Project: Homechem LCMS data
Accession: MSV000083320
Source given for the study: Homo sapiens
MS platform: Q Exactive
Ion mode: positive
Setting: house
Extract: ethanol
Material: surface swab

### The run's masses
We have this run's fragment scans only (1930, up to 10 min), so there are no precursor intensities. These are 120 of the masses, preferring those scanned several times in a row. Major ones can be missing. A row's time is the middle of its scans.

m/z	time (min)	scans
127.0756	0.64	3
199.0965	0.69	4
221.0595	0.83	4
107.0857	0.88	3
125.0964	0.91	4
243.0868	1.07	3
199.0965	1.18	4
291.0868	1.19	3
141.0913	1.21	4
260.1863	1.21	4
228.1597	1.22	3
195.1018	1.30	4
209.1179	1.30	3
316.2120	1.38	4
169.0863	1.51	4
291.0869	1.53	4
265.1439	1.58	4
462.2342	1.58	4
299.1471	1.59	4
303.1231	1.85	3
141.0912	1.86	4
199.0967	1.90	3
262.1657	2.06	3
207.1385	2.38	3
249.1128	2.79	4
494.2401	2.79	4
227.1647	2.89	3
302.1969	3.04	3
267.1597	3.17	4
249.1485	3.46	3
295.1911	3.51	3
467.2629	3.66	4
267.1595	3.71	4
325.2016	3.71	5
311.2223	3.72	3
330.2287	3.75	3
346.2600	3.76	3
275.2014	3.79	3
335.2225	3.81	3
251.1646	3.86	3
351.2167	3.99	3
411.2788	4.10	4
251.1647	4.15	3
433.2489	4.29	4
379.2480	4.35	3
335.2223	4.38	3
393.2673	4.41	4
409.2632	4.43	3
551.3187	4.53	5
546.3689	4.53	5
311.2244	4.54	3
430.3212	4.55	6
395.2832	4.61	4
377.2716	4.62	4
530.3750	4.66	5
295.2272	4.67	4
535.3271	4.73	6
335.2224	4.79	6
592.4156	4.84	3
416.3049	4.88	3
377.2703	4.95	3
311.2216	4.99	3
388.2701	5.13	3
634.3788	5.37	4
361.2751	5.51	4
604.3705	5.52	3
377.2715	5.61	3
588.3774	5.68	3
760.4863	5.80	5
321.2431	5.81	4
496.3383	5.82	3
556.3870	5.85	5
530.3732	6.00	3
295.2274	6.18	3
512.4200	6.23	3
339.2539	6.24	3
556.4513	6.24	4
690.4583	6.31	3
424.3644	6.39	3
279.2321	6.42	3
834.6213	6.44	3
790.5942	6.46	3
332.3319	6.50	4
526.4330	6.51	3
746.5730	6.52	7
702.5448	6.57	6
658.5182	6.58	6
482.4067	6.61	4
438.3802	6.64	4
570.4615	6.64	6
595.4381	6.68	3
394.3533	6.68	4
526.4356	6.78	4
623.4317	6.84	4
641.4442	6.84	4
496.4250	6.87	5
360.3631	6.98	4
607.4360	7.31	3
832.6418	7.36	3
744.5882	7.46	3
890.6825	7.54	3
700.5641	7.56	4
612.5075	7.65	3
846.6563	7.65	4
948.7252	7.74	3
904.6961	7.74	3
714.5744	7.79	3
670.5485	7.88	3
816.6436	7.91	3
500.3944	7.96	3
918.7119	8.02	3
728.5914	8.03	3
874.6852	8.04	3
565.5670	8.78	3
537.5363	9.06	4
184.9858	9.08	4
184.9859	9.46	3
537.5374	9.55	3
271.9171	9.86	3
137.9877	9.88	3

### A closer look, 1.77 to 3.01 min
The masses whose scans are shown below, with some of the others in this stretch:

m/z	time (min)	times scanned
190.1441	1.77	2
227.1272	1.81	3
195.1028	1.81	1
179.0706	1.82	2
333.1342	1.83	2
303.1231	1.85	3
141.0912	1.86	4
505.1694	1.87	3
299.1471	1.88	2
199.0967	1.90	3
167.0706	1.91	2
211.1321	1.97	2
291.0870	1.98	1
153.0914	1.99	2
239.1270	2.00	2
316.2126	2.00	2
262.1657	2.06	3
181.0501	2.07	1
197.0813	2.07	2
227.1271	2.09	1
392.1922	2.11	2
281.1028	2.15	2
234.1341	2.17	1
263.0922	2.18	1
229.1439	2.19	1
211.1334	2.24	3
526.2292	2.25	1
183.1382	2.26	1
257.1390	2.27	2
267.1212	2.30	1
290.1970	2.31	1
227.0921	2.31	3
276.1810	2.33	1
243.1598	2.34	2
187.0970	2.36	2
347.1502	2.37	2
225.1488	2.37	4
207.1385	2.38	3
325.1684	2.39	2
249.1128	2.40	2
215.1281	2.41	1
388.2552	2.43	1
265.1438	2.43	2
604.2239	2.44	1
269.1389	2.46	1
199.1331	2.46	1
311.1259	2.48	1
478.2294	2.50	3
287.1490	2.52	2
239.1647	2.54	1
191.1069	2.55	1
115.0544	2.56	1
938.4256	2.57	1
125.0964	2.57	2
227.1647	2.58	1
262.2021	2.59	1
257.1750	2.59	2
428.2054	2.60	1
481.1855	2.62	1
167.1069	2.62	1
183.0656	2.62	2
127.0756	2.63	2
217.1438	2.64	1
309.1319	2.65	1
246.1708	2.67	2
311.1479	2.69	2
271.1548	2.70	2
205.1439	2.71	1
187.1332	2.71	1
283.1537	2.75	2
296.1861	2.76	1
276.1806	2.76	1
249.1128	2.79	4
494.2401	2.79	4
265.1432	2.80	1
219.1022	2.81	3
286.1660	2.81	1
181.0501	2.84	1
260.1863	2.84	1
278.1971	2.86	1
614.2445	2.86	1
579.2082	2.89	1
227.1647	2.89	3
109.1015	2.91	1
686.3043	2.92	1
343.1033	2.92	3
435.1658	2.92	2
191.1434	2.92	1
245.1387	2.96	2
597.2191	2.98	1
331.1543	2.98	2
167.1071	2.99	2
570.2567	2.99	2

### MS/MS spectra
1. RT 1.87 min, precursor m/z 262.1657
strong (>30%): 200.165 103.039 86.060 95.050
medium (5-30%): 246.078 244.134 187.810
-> The ion is C12H24NO5+. A better scan would help confirm this.
Peak formulas, by exact mass: 200.165 = C11H22NO2+ (loss of CH2O3); 103.039 = C4H7O3+; 95.050 = C6H7O+; 86.060 = C4H8NO+

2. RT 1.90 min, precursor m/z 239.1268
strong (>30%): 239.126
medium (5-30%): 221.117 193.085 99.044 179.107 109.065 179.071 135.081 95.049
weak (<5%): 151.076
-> Neutral losses: H2O to 221.117, C2H6O to 193.085. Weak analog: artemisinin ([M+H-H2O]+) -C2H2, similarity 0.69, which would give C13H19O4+.

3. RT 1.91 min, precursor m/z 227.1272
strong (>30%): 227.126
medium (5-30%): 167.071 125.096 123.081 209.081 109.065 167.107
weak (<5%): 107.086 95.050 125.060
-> Neutral losses: C2H4O2 to 167.107. Candidate ion formulas, none certain: C12H19O4+ 0.84. Assuming C12H19O4+: assigned ions: 167.107 C10H15O2+, 167.071 C9H11O3+, 125.060 C7H9O2+, 109.065 C7H9O+, 107.086 C8H11+, 95.050 C6H7O+.

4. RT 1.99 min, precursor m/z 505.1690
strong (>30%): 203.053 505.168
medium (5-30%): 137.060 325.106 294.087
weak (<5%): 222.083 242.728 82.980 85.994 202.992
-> [M+Na]+ of C23H30O11; a weak lead is Hovetrichoside A, COc1cc(C(CO)C(OC2OC(CO)C(O)C(O)C2O)c2ccc(O)c(OC)c2)ccc1O or something close to it. Likely class: Stilbenes.
Peak formulas, by exact mass: 505.168 = precursor; 325.106 = C17H18NaO5+; 203.053 = C6H12NaO6+; 137.060 = C8H9O2+

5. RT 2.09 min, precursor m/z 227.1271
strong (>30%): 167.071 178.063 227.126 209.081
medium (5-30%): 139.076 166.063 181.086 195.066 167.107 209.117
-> Neutral losses: H2O to 209.117, C2H6O to 181.086.

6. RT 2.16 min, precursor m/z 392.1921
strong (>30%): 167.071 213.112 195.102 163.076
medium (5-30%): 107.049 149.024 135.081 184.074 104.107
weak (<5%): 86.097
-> [M+NH4]+ of C17H26O9; a weak lead is Dihydrosyringin, COc1cc(CCCO)cc(OC)c1OC1OC(CO)C(O)C(O)C1O or something close to it.
Peak formulas, by exact mass: 213.112 = C11H17O4+; 195.102 = C11H15O3+; 167.071 = C9H11O3+; 163.076 = C10H11O2+; 149.024 = C8H5O3+; 107.049 = C7H7O+

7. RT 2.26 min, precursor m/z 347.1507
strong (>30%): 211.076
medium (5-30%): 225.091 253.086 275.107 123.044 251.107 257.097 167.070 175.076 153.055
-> [M+H]+ of C19H22O6; a weak lead is Oc1ccc2cc1-c1cc(ccc1O)CC(O)C(O)CC(O)C(O)C2 or something close to it.
Peak formulas, by exact mass: 275.107 = C19H15O2+; 257.097 = C19H13O+; 253.086 = C16H13O3+; 251.107 = C17H15O2+; 225.091 = C15H13O2+; 211.076 = C14H11O2+; 175.076 = C11H11O2+; 167.070 = C9H11O3+; 153.055 = C8H9O3+; 123.044 = C7H7O2+
Chance of each structure for C19H22O6 [M+H]+: Oc1ccc2cc1-c1cc(ccc1O)CC(O)C(O)CC(O)C(O)C2: 0.35; Oc1ccc2cc1-c1cc(ccc1O)CC(O)C(O)C(O)CC(O)C2: 0.08; not listed: 0.57

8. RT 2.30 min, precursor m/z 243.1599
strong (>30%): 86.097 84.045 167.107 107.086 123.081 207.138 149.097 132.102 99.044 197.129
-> Neutral losses: 2 H2O to 207.138. Fragments with one fitting formula: 107.086 C8H11+, 99.044 C5H7O2+, 86.097 C5H12N+.

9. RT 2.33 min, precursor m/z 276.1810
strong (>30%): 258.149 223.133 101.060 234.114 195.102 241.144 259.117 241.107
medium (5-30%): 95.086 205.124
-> Best ion formula, uncertain: C13H26NO5+.
Peak formulas, by exact mass: 241.144 = C13H21O4+ (loss of H2O + NH3); 223.133 = C13H19O3+ (loss of 2 H2O + NH3); 205.124 = C13H17O2+; 195.102 = C11H15O3+; 101.060 = C5H9O2+; 95.086 = C7H11+

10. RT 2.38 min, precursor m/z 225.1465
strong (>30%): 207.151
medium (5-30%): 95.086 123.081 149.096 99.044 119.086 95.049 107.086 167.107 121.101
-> Not annotated.

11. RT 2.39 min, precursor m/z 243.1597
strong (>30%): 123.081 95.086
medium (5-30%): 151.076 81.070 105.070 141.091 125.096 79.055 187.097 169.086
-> Ion C13H23O4+, likely [M+H]+ of C13H22O4; structure open.
Peak formulas, by exact mass: 187.097 = C9H15O4+ (loss of C4H8); 169.086 = C9H13O3+ (loss of C4H10O); 141.091 = C8H13O2+; 105.070 = C8H9+; 95.086 = C7H11+; 81.070 = C6H9+; 79.055 = C6H7+

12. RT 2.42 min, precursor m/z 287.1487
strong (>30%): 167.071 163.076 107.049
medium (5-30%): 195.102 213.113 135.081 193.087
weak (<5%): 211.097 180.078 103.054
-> Tentatively COc1cc(CCCO)cc(OC)c1OC(CO)CO (C14H22O6, [M+H]+). Likely class: Benzene and substituted derivatives.
Peak formulas, by exact mass: 213.113 = C11H17O4+ (loss of C3H6O2); 211.097 = C11H15O4+ (loss of C3H8O2); 195.102 = C11H15O3+ (loss of C3H8O3); 193.087 = C11H13O3+; 167.071 = C9H11O3+; 107.049 = C7H7O+
Chance of each structure for C14H22O6 [M+H]+: COc1cc(CCCO)cc(OC)c1OC(CO)CO: 0.68; not listed: 0.32

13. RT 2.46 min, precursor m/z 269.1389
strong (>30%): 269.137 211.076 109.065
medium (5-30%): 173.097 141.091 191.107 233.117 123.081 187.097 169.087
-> Neutral losses: 2 H2O to 233.117.

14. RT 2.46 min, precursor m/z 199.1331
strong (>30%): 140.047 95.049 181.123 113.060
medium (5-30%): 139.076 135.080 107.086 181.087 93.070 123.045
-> Ion C11H19O3+, likely [M+H]+ of C11H18O3; structure open.
Peak formulas, by exact mass: 181.123 = C11H17O2+ (loss of H2O); 139.076 = C8H11O2+ (loss of C3H8O); 113.060 = C6H9O2+ (loss of C5H10O); 107.086 = C8H11+ (loss of C3H8O3); 95.049 = C6H7O+; 93.070 = C7H9+

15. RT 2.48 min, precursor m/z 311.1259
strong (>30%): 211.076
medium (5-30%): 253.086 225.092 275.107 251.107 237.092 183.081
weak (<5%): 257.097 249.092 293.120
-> Candidate ion formulas, none certain: C17H20NaO4+ 0.11.

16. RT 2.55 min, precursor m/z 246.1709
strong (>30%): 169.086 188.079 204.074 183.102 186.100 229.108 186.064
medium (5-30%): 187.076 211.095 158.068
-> The ion is C12H24NO4+. A better scan would help confirm this. Much of the strong signal is not assigned to this ion.

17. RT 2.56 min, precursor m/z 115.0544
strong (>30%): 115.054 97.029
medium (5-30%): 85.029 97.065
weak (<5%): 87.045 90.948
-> Best ion formula, uncertain: C9H7+. May be an in-source fragment.

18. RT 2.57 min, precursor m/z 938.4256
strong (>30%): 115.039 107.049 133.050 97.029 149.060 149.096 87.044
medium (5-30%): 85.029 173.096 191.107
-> Best ion formula, uncertain: C42H68NO22+.
Peak formulas, by exact mass: 191.107 = C12H15O2+; 173.096 = C12H13O+; 149.096 = C10H13O+; 149.060 = C9H9O2+; 133.050 = C5H9O4+; 115.039 = C5H7O3+; 107.049 = C7H7O+; 97.029 = C5H5O2+; 87.044 = C4H7O2+; 85.029 = C4H5O2+

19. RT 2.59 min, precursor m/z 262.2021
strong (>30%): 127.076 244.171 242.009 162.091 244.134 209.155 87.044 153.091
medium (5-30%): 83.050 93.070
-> Best ion formula, uncertain: C13H28NO4+.

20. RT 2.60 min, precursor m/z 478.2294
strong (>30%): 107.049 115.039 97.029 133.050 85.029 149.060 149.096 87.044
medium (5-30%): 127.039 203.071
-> C21H32O11, [M+NH4]+, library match (level 2). SMILES CC(CCc1ccc(O)cc1)OC1OC(COC2OCC(O)(CO)C2O)C(O)C(O)C1O Isomers are not excluded.
Peak formulas, by exact mass: 203.071 = C12H11O3+; 149.096 = C10H13O+; 149.060 = C9H9O2+; 133.050 = C5H9O4+; 127.039 = C6H7O3+; 115.039 = C5H7O3+; 107.049 = C7H7O+; 97.029 = C5H5O2+; 87.044 = C4H7O2+; 85.029 = C4H5O2+

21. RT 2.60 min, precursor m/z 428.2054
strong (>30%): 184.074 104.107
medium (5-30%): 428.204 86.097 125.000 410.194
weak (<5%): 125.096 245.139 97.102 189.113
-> Probably LPC 9:1;O2, C17H34NO9P, as [M+H]+.
Peak formulas, by exact mass: 428.204 = precursor; 410.194 = C17H33NO8P+ (loss of H2O); 184.074 = C5H15NO4P+; 125.000 = C2H6O4P+; 104.107 = C5H14NO+; 86.097 = C5H12N+

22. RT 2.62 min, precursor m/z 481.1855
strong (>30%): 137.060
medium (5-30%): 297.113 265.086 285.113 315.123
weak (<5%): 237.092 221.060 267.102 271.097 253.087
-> Best ion formula, uncertain: C27H29O8+.
Peak formulas, by exact mass: 315.123 = C18H19O5+; 297.113 = C18H17O4+; 285.113 = C17H17O4+; 265.086 = C17H13O3+; 237.092 = C16H13O2+; 221.060 = C15H9O2+; 137.060 = C8H9O2+

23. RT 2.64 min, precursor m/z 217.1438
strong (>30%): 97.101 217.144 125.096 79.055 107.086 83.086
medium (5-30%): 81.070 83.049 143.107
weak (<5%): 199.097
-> Tentatively the lipid MG 8:0;O (C11H22O5, [M+H-H2O]+).
Peak formulas, by exact mass: 217.144 = precursor; 143.107 = C8H15O2+ (loss of C3H6O2); 107.086 = C8H11+; 97.101 = C7H13+; 83.086 = C6H11+; 83.049 = C5H7O+; 81.070 = C6H9+; 79.055 = C6H7+

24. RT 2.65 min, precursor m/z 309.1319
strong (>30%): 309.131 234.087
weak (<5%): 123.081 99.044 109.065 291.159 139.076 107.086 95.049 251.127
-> Tentatively COc1cc(CCCO)cc(OC)c1OC(CO)CO (C14H22O6, [M+Na]+).
Peak formulas, by exact mass: 309.131 = precursor; 234.087 = C11H15NaO4+•; 139.076 = C8H11O2+; 109.065 = C7H9O+; 107.086 = C8H11+; 99.044 = C5H7O2+; 95.049 = C6H7O+
Chance of each structure for C14H22O6 [M+Na]+: COc1cc(CCCO)cc(OC)c1OC(CO)CO: 0.52; not listed: 0.48

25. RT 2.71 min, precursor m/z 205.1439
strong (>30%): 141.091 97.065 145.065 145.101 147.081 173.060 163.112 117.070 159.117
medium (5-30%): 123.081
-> Ion C10H21O4+, likely [M+H]+ of C10H20O4; structure open.
Peak formulas, by exact mass: 141.091 = C8H13O2+; 117.070 = C9H9+; 97.065 = C6H9O+

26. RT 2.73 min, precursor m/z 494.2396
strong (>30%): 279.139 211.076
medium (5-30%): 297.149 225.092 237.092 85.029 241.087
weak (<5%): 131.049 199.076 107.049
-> Ion C25H36NO9+, likely [M+NH4]+ of C25H32O9; structure open. Much of the strong signal is not assigned to this ion.

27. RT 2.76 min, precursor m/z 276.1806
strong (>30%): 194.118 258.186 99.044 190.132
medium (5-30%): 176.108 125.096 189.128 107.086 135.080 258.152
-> Ion C13H26NO5+, likely [M+H]+ of C13H25NO5; structure open. A better scan would help confirm this.
Peak formulas, by exact mass: 194.118 = C11H16NO2+; 176.108 = C11H14NO+; 107.086 = C8H11+; 99.044 = C5H7O2+

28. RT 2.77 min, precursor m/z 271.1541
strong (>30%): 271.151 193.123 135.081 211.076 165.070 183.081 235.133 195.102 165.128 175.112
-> Neutral losses: 2 H2O to 235.133.

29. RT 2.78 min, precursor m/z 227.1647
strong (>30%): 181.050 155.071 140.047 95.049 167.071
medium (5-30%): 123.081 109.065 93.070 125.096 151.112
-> Ion C13H23O3+, likely [M+H]+ of C13H22O3; structure open.
Peak formulas, by exact mass: 155.071 = C8H11O3+ (loss of C5H12); 151.112 = C10H15O+ (loss of C3H8O2); 109.065 = C7H9O+; 95.049 = C6H7O+; 93.070 = C7H9+

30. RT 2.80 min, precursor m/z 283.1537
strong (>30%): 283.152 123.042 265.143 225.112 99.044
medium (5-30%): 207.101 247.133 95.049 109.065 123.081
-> Neutral losses: H2O to 265.143, 2 H2O to 247.133.

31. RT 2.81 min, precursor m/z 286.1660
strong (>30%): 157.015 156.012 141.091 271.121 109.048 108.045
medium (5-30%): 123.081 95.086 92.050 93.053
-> Best ion formula, uncertain: C14H24NO5+.

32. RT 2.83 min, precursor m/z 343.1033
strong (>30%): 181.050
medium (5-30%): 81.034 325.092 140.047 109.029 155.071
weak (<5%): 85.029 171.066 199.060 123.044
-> [M+H-H2O]+ of C15H20O10; a weak lead is COc1cc(C(=O)OCC2OC(O)C(O)C(O)C2O)cc(OC)c1O or something close to it.
Peak formulas, by exact mass: 325.092 = C15H17O8+ (loss of H2O); 181.050 = C9H9O4+; 155.071 = C8H11O3+; 109.029 = C6H5O2+; 85.029 = C4H5O2+; 81.034 = C5H5O+

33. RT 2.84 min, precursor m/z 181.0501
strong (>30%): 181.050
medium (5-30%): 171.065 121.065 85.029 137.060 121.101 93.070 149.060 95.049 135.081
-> The ion is C9H9O4+.
Peak formulas, by exact mass: 181.050 = precursor; 137.060 = C8H9O2+ (loss of CO2); 95.049 = C6H7O+ (loss of C3H2O3); 93.070 = C7H9+ (loss of C2O4); 85.029 = C4H5O2+ (loss of C5H4O2)

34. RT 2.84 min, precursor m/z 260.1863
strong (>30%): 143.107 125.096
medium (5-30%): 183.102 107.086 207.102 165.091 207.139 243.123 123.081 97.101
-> Ion C13H26NO4+, likely [M+NH4]+ of C13H22O4; structure open.
Peak formulas, by exact mass: 207.139 = C13H19O2+ (loss of 2 H2O + NH3); 183.102 = C10H15O3+; 165.091 = C10H13O2+; 143.107 = C8H15O2+; 107.086 = C8H11+; 97.101 = C7H13+

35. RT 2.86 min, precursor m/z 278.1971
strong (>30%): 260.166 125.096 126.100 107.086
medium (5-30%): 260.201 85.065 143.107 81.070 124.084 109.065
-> Best ion formula, uncertain: C13H28NO5+. A better scan would help confirm this.
Peak formulas, by exact mass: 143.107 = C8H15O2+; 109.065 = C7H9O+; 107.086 = C8H11+; 85.065 = C5H9O+; 81.070 = C6H9+

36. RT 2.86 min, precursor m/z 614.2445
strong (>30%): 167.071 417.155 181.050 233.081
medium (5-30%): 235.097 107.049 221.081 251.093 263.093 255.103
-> [M+NH4]+ of C28H36O14; a weak lead is COc1cc(C(=O)C2COC(c3cc(OC)c(OC4OC(CO)C(O)C(O)C4O)c(OC)c3)C2CO)cc(OC)c1O or something close to it. Likely class: Lignan glycosides.
Peak formulas, by exact mass: 417.155 = C22H25O8+; 263.093 = C14H15O5+; 255.103 = C16H15O3+; 251.093 = C13H15O5+; 235.097 = C13H15O4+; 233.081 = C13H13O4+; 221.081 = C12H13O4+; 181.050 = C9H9O4+; 167.071 = C9H11O3+; 107.049 = C7H7O+

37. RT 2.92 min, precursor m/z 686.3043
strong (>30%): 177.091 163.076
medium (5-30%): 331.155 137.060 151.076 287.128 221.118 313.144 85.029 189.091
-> Ion C32H48NO15+, likely [M+NH4]+ of C32H44O15; structure open.
Peak formulas, by exact mass: 331.155 = C19H23O5+; 313.144 = C19H21O4+; 287.128 = C17H19O4+; 221.118 = C13H17O3+; 189.091 = C12H13O2+; 177.091 = C11H13O2+; 163.076 = C10H11O2+; 151.076 = C9H11O2+; 137.060 = C8H9O2+; 85.029 = C4H5O2+
Chance of each structure for C32H44O15 [M+NH4]+: COc1cc(C2Oc3c(OC)cc(CCCO)cc3C2COC2OC(COC3OC(C)C(O)C(O)C3O)C(O)C(O)C2O)ccc1O: 0.18; COc1cc(C2Oc3c(OC)cc(CCCOC4OC(CO)C(O)C(O)C4O)cc3C2COC2OC(C)C(O)C(O)C2O)ccc1O: 0.14; COc1cc(C2Oc3c(OC)cc(CCCO)cc3C2COC2OC(CO)C(O)C(O)C2O)ccc1OC1OC(C)C(O)C(O)C1O (in silico): 0.06; not listed: 0.62

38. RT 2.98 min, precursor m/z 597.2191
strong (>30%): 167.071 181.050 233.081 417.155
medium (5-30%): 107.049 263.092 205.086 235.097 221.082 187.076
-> [M+H]+ of C28H36O14; a weak lead is COc1cc(C(=O)C2COC(c3cc(OC)c(OC4OC(CO)C(O)C(O)C4O)c(OC)c3)C2CO)cc(OC)c1O or something close to it.
Peak formulas, by exact mass: 417.155 = C22H25O8+; 263.092 = C14H15O5+; 235.097 = C13H15O4+; 233.081 = C13H13O4+; 221.082 = C12H13O4+; 205.086 = C12H13O3+; 187.076 = C12H11O2+; 181.050 = C9H9O4+; 167.071 = C9H11O3+; 107.049 = C7H7O+

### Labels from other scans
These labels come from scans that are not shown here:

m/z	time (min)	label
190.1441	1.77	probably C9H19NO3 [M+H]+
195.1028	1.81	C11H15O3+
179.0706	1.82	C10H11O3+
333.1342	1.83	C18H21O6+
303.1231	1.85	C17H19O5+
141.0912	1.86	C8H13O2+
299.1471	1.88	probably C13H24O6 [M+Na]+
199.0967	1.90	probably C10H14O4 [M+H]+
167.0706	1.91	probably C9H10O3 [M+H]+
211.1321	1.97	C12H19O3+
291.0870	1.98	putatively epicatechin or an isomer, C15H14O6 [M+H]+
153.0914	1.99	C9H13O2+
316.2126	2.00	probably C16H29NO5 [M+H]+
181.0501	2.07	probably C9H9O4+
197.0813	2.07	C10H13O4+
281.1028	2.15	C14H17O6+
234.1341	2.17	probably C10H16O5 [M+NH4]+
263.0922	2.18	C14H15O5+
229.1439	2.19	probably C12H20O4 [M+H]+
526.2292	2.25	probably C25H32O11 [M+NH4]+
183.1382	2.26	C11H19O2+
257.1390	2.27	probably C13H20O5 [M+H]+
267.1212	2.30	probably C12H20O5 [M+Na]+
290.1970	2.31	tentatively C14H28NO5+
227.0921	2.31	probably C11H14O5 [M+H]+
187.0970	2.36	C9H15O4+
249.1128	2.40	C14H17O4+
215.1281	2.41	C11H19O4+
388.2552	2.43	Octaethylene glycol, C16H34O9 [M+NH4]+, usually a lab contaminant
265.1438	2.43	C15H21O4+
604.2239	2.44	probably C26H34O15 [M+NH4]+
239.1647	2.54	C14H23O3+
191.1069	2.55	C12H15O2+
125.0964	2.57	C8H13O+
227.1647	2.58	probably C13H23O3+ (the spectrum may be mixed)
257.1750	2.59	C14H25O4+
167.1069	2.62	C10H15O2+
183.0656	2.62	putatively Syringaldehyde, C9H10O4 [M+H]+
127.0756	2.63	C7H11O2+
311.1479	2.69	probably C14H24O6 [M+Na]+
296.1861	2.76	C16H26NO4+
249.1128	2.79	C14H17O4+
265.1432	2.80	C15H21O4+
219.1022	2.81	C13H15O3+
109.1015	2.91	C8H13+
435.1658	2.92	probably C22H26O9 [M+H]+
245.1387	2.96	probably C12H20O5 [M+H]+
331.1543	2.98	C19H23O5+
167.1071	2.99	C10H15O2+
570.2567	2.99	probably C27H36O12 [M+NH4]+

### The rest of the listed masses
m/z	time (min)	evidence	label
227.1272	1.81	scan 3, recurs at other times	unknown (perhaps background, or a peak's tail)
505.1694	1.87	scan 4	tentatively Hovetrichoside A or an isomer, C23H30O11 [M+Na]+
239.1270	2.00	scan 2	unknown
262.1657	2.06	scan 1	probably C12H24NO5+
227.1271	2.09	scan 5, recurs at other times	unknown (perhaps background, or a peak's tail)
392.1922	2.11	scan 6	tentatively Dihydrosyringin or an isomer, C17H26O9 [M+NH4]+
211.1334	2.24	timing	probably [M+H-H2O]+ of the molecule that gives 229.1439 (C12H20O4)
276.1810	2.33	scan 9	tentatively C13H26NO5+
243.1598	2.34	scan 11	probably C13H22O4 [M+H]+
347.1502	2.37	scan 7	tentatively Oc1ccc2cc1-c1cc(ccc1O)CC(O)C(O)CC(O)C(O)C2 or an isomer, C19H22O6 [M+H]+
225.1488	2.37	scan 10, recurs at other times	unknown (perhaps background, or a peak's tail)
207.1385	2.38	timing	probably [M+H-2H2O]+ of the molecule that gives 243.1598 (C13H22O4)
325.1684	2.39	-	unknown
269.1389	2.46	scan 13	unknown
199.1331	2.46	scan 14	probably C11H18O3 [M+H]+
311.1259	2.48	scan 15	unknown
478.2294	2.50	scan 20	putatively CC(CCc1ccc(O)cc1)OC1OC(COC2OCC(O)(CO)C2O)C(O)C(O)C1O or an isomer, C21H32O11 [M+NH4]+
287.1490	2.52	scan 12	tentatively COc1cc(CCCO)cc(OC)c1OC(CO)CO, C14H22O6 [M+H]+
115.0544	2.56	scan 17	tentatively C9H7+
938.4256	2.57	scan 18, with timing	probably [2M+NH4]+ of the molecule that gives 478.2294 (C21H32O11)
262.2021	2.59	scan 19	tentatively C13H28NO4+
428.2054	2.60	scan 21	likely LPC 9:1;O2, C17H34NO9P [M+H]+
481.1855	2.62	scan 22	tentatively C27H29O8+
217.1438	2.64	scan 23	tentatively MG 8:0;O, C11H22O5 [M+H-H2O]+
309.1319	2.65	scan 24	tentatively COc1cc(CCCO)cc(OC)c1OC(CO)CO, C14H22O6 [M+Na]+
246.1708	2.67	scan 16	probably C12H24NO4+ (the spectrum may be mixed)
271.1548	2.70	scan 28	unknown
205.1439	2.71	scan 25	probably C10H20O4 [M+H]+
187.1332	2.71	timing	probably [M+H-H2O]+ of the molecule that gives 205.1439 (C10H20O4)
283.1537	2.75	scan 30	unknown
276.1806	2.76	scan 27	probably C13H25NO5 [M+H]+
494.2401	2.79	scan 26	probably C25H32O9 [M+NH4]+ (the spectrum may be mixed)
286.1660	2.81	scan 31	tentatively C14H24NO5+
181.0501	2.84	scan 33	C9H9O4+
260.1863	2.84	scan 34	probably C13H22O4 [M+NH4]+
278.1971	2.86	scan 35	tentatively C13H28NO5+
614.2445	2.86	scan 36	tentatively COc1cc(C(=O)C2COC(c3cc(OC)c(OC4OC(CO)C(O)C(O)C4O)c(OC)c3)C2CO)cc(OC)c1O or an isomer, C28H36O14 [M+NH4]+
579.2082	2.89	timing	probably [M+H-H2O]+ of the molecule that gives 614.2445 (C28H36O14)
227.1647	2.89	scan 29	probably C13H22O3 [M+H]+
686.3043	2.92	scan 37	probably C32H44O15 [M+NH4]+
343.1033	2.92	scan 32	tentatively COc1cc(C(=O)OCC2OC(O)C(O)C(O)C2O)cc(OC)c1O or an isomer, C15H20O10 [M+H-H2O]+
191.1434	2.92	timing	probably [M+H-2H2O]+ of the molecule that gives 227.1647 (C13H22O3)
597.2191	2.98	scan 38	tentatively COc1cc(C(=O)C2COC(c3cc(OC)c(OC4OC(CO)C(O)C(O)C4O)c(OC)c3)C2CO)cc(OC)c1O or an isomer, C28H36O14 [M+H]+

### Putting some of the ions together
- At 2.19 min, 2 masses probably come from one molecule, C12H20O4: 229.1439 [M+H]+ and 211.1334 [M+H-H2O]+.
- At 2.34 min, 2 masses probably come from one molecule, C13H22O4: 243.1598 [M+H]+ and 207.1385 [M+H-2H2O]+.
- At 2.50 min, 2 masses probably come from one molecule, putatively CC(CCc1ccc(O)cc1)OC1OC(COC2OCC(O)(CO)C2O)C(O)C(O)C1O or an isomer (C21H32O11): 478.2294 [M+NH4]+ and 938.4256 [2M+NH4]+.
- At 2.71 min, 2 masses probably come from one molecule, C10H20O4: 205.1439 [M+H]+ and 187.1332 [M+H-H2O]+.
- At 2.86 min, 2 masses probably come from one molecule, tentatively COc1cc(C(=O)C2COC(c3cc(OC)c(OC4OC(CO)C(O)C(O)C4O)c(OC)c3)C2CO)cc(OC)c1O or an isomer (C28H36O14): 614.2445 [M+NH4]+ and 579.2082 [M+H-H2O]+.
- At 2.89 min, 2 masses probably come from one molecule, C13H22O3: 227.1647 [M+H]+ and 191.1434 [M+H-2H2O]+.